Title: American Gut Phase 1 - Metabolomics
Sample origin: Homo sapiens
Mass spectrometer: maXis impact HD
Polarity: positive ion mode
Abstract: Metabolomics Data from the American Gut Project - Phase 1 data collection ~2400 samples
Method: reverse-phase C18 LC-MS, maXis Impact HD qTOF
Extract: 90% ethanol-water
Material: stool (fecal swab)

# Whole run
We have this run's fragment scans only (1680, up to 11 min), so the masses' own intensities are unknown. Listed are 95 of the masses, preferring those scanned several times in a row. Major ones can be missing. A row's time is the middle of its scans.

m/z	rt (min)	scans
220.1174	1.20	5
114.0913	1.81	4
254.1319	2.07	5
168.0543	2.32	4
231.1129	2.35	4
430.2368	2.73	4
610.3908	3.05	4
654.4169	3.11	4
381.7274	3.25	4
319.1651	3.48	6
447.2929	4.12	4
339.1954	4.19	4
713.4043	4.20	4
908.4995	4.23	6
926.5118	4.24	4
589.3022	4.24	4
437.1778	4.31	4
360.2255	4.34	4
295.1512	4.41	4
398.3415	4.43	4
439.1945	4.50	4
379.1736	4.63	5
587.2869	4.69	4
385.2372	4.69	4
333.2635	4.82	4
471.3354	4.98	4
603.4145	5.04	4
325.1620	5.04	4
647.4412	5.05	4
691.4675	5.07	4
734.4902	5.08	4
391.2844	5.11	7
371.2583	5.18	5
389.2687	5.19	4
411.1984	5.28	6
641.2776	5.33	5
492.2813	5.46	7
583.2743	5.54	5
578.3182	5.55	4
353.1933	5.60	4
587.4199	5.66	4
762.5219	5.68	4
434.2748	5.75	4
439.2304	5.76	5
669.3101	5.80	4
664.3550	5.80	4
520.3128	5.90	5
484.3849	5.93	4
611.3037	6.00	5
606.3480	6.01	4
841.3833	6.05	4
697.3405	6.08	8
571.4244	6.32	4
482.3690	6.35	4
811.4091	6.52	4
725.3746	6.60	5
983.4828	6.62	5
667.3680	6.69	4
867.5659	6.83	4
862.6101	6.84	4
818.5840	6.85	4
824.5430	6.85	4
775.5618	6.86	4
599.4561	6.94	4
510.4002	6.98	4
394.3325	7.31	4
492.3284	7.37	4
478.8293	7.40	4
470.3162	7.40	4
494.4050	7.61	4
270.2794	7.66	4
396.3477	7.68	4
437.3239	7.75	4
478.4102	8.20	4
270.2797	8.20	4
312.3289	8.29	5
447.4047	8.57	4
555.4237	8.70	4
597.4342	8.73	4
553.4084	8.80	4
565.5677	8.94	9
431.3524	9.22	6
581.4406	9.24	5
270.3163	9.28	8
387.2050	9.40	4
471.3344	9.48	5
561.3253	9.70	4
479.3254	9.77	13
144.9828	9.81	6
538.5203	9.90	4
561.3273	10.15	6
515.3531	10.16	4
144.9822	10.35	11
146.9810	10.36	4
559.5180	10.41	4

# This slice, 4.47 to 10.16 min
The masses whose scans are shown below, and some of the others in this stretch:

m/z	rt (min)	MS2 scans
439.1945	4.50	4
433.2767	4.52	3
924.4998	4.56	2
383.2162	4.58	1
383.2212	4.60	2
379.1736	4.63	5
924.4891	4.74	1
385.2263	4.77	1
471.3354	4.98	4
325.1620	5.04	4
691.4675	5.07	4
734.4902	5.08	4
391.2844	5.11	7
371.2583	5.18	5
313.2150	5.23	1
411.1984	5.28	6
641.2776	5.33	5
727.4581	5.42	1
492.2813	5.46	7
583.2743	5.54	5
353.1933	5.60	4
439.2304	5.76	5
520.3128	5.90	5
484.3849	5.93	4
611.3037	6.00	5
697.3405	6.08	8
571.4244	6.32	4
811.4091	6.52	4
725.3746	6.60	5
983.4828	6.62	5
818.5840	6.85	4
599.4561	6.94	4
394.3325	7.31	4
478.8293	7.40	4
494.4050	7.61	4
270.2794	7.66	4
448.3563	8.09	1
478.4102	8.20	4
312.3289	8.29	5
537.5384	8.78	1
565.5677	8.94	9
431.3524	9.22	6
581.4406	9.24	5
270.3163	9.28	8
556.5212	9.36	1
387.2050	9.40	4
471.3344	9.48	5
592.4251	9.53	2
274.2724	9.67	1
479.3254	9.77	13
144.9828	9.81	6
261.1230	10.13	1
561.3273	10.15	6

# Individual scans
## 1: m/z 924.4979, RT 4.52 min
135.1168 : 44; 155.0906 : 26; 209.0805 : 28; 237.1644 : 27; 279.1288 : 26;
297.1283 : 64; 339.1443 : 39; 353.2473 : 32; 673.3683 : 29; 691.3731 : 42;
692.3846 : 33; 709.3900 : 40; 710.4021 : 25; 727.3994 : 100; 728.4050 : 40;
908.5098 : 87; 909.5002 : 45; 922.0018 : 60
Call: [M+H]+ of C47H73NO17: Amphotericin B, CC1C=CC=CC=CC=CC=CC=CC=CC(OC2OC(C)C(O)C(N)C2O)CC2OC(O)(CC(O)CC(O)C(O)CCC(O)CC(O)CC(=O)OC(C)C(C)C1O)CC(O)C2C(=O)O, or an isomer much like it. This scan alone may not settle the call.
Chance of each structure for C47H73NO17 [M+H]+: Amphotericin B, CC1C=CC=CC=CC=CC=CC=CC=CC(OC2OC(C)C(O)C(N)C2O)CC2OC(O)(CC(O)CC(O)C(O)CCC(O)CC(O)CC(=O)OC(C)C(C)C1O)CC(O)C2C(=O)O (0.27); AmBiosone, CC1C=CC=CC=CC=CC=CC=CC=CC(OC2OC(C)C(O)C(N)C2O)CC2OC(O)(CC(O)CC(O)CCC(O)C(O)CC(O)CC(=O)OC(C)C(C)C1O)CC(O)C2C(=O)O (0.12); CC1C=CC=CC=CC=CC=CC=CC=CC(OC2OC(C)C(O)C(N)C2O)CC2OC(O)(CC(O)C(O)CCC(O)CC(O)CC(O)CC(=O)OC(C)C(C)C1O)CC(O)C2C(=O)O (0.09); CC1C=CC=CC=CC=CC=CC=CC=CC(OC2OC(C)C(O)C(N)C2O)CC(O)C(C(=O)O)C(O)CC(=O)CC(O)CC(O)C(O)CCC(O)CC(O)CC(=O)OC(C)C(C)C1O (0.03); none of these (0.49)
Assigned peaks: 727.3994 = C41H59O11+; 710.4021 = C41H58O10+•; 709.3900 = C33H59NO15+•; 692.3846 = C33H58NO14+; 691.3731 = C30H59O17+; 673.3683 = C33H55NO13+•; 353.2473 = C24H33O2+; 339.1443 = C17H23O7+; 297.1283 = C22H17O+; 237.1644 = C18H21+; 209.0805 = C11H13O4+; 135.1168 = C10H15+

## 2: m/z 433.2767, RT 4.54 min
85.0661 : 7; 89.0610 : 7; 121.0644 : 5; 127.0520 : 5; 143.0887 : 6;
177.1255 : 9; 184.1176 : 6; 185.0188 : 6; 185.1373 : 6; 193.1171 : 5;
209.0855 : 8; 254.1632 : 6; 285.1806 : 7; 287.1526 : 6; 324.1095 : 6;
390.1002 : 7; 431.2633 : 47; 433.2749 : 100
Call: Not annotated.

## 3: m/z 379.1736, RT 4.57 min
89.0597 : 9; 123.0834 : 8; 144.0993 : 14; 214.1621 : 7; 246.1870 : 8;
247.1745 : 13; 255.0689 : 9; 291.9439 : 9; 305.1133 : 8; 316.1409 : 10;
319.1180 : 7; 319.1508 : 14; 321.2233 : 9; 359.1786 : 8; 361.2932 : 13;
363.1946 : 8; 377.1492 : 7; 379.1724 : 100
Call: Tentative composition C18H28NaO7+. This scan alone may not settle the call.

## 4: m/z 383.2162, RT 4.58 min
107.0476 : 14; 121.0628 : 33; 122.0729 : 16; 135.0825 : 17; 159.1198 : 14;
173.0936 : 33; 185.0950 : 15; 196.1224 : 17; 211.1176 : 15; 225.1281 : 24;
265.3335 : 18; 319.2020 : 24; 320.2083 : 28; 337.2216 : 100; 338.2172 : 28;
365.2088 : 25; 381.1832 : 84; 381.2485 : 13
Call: No confident match or formula.

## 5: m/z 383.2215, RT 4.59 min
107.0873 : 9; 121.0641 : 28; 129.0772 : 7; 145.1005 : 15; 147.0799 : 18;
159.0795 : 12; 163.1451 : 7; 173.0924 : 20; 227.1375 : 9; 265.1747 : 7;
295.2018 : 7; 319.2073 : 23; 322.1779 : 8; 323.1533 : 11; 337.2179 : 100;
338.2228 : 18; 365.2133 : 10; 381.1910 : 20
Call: Tentative composition C24H31O4+.

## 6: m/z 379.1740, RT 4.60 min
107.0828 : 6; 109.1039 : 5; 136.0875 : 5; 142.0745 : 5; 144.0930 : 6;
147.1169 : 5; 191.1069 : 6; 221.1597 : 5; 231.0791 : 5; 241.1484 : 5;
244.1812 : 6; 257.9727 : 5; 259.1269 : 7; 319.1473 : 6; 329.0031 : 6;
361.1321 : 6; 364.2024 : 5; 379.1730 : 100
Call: Ion formula C18H28NaO7+; adduct and structure open. This scan alone may not settle the call.

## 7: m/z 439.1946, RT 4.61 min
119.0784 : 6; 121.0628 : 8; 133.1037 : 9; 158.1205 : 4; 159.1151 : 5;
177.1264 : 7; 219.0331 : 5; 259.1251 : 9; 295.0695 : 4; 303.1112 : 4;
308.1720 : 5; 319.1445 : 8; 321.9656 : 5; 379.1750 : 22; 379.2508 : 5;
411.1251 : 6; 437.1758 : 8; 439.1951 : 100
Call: Tentative composition C20H32NaO9+. This scan alone may not settle the call.

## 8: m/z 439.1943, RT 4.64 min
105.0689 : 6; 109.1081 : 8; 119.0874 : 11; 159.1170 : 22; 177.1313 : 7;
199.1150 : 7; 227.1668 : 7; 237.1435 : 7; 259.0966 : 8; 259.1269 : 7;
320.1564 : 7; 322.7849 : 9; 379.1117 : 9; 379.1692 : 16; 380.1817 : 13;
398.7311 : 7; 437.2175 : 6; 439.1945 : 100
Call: Tentative composition C20H32NaO9+. This scan alone may not settle the call.

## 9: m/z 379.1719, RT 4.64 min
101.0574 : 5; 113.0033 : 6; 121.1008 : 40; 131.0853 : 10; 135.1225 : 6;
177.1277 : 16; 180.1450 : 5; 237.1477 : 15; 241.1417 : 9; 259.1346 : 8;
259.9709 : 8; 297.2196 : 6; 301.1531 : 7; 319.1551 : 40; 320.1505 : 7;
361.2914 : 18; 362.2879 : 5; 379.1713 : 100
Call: Likely formula C18H28O7 ([M+Na]+, ion C18H28NaO7+). Class: Carboxylic acids and derivatives. This scan alone may not settle the call.
Assigned peaks: 379.1713 = C18H28NaO7+ precursor; 319.1551 = C18H23O5+; 237.1477 = C14H21O3+; 177.1277 = C12H17O+; 131.0853 = C10H11+; 121.1008 = C9H13+

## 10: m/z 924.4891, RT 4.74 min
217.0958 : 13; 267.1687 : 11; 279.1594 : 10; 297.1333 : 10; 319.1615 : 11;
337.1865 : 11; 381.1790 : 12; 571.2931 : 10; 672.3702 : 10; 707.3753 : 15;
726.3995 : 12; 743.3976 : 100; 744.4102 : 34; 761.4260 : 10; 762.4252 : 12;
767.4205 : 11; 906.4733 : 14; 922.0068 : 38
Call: Likely Amphotericin B, CC1C=CC=CC=CC=CC=CC=CC=CC(OC2OC(C)C(O)C(N)C2O)CC2OC(O)(CC(O)CC(O)C(O)CCC(O)CC(O)CC(=O)OC(C)C(C)C1O)CC(O)C2C(=O)O or a close isomer (C47H73NO17, [M+H]+). This scan alone may not settle the call.
Chance of each structure for C47H73NO17 [M+H]+: Amphotericin B, CC1C=CC=CC=CC=CC=CC=CC=CC(OC2OC(C)C(O)C(N)C2O)CC2OC(O)(CC(O)CC(O)C(O)CCC(O)CC(O)CC(=O)OC(C)C(C)C1O)CC(O)C2C(=O)O (0.27); AmBiosone, CC1C=CC=CC=CC=CC=CC=CC=CC(OC2OC(C)C(O)C(N)C2O)CC2OC(O)(CC(O)CC(O)CCC(O)C(O)CC(O)CC(=O)OC(C)C(C)C1O)CC(O)C2C(=O)O (0.12); CC1C=CC=CC=CC=CC=CC=CC=CC(OC2OC(C)C(O)C(N)C2O)CC2OC(O)(CC(O)C(O)CCC(O)CC(O)CC(O)CC(=O)OC(C)C(C)C1O)CC(O)C2C(=O)O (0.09); CC1C=CC=CC=CC=CC=CC=CC=CC(OC2OC(C)C(O)C(N)C2O)CC(O)C(C(=O)O)C(O)CC(=O)CC(O)CC(O)C(O)CCC(O)CC(O)CC(=O)OC(C)C(C)C1O (0.03); none of these (0.49)
Assigned peaks: 767.4205 = C40H63O14+; 762.4252 = C37H64NO15+; 744.4102 = C44H58NO9+; 743.3976 = C41H59O12+; 707.3753 = C33H57NO15+•; 571.2931 = C25H47O14+; 381.1790 = C19H27NO7+•; 337.1865 = C15H29O8+; 297.1333 = C15H21O6+; 279.1594 = C16H23O4+

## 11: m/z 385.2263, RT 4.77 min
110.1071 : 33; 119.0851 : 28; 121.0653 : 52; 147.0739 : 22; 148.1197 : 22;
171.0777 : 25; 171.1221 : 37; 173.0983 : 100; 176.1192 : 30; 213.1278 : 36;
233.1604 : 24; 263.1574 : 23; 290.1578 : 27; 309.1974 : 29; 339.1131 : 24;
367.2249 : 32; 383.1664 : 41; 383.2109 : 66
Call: Small ions: 121.0653 C8H9O+, 119.0851 C9H11+.

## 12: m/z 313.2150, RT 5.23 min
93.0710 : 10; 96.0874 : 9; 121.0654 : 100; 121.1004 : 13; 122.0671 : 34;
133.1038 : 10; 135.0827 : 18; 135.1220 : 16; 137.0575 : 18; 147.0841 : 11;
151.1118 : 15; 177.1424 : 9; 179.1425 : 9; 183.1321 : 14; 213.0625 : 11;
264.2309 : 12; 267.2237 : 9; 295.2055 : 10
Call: Likely formula C21H28O2 ([M+H]+, ion C21H29O2+).

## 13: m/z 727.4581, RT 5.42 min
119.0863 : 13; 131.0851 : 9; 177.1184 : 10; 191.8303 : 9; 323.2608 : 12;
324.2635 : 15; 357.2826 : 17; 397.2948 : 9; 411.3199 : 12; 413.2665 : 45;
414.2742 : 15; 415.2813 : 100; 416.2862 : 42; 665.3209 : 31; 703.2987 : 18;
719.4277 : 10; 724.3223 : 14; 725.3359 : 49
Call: Small ions: 131.0851 C10H11+, 119.0863 C9H11+.

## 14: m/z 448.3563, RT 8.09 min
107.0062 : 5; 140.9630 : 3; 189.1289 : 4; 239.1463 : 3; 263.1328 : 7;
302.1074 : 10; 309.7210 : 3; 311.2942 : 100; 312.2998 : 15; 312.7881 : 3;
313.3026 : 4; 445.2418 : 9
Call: Candidate ion formulas, none certain: C24H51NO4P+, score 0.10.

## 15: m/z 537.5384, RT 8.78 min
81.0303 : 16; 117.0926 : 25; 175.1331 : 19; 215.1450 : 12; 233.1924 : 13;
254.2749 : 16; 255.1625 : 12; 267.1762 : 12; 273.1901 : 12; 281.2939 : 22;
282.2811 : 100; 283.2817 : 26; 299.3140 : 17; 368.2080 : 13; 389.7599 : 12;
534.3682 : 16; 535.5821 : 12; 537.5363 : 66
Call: Tentative composition C34H69N2O2+. This scan alone may not settle the call.

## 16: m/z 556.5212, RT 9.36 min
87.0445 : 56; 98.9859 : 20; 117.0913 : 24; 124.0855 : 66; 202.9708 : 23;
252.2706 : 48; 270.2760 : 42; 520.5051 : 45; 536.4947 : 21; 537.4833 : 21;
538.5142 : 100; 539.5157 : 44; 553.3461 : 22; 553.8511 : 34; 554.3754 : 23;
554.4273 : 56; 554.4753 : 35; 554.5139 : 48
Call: Small ions: 117.0913 C6H13O2+, 87.0445 C4H7O2+.

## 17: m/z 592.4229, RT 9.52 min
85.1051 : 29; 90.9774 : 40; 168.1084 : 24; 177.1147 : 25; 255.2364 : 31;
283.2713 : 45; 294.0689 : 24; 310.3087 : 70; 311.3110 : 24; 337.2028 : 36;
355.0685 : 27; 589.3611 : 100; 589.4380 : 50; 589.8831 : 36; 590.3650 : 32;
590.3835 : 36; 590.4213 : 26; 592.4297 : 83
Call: Unknown.

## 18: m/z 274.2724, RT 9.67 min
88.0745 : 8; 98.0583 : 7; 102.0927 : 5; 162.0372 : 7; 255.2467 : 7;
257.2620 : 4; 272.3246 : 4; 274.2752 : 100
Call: Tentative composition C16H36NO2+. This scan alone may not settle the call.

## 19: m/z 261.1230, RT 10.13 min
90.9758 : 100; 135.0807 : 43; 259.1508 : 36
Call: Tentative composition C14H17N2O3+. This scan alone may not settle the call.

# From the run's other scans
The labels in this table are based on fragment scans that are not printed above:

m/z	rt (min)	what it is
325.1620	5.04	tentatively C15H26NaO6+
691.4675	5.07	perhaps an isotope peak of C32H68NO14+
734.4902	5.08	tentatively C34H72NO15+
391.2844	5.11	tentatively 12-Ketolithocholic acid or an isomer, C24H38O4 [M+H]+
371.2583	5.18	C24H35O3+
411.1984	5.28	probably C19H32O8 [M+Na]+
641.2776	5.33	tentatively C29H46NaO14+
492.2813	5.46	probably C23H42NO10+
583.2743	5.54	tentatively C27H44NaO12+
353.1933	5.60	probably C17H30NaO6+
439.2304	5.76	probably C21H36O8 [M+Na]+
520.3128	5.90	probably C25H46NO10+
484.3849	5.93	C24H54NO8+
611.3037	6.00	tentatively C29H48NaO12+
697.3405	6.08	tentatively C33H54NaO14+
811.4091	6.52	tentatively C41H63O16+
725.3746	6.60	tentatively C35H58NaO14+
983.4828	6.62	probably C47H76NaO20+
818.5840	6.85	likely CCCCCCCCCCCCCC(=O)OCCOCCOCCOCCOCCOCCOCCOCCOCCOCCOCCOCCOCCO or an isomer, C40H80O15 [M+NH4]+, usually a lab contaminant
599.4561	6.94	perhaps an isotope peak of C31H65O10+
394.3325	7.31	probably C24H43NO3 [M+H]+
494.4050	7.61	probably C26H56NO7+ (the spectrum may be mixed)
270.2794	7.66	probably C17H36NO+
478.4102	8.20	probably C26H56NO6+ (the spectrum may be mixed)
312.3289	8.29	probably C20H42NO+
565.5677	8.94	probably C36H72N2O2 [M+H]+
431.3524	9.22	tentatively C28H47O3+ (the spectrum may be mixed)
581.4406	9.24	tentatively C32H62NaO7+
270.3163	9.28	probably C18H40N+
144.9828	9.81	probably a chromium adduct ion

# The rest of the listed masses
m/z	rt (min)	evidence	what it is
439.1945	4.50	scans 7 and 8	tentatively C20H32NaO9+
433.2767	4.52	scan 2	unlabelled
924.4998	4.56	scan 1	likely Amphotericin B or an isomer, C47H73NO17 [M+H]+
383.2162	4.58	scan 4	unlabelled
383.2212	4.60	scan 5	tentatively C24H31O4+
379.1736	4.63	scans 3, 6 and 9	probably C18H28O7 [M+Na]+
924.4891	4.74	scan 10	likely Amphotericin B or an isomer, C47H73NO17 [M+H]+
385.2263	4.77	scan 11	unlabelled
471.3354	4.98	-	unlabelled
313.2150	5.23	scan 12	probably C21H28O2 [M+H]+
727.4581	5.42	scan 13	unlabelled
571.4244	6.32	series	probably a PEG-type polymer or detergent, one of a series 44.026 Da apart in neutral mass
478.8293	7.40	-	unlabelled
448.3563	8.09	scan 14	unlabelled
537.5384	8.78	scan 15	tentatively C34H69N2O2+
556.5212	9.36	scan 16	unlabelled
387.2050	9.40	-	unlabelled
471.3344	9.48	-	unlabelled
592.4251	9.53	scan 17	unlabelled
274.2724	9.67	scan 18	tentatively C16H36NO2+
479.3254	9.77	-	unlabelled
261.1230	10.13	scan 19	tentatively C14H17N2O3+
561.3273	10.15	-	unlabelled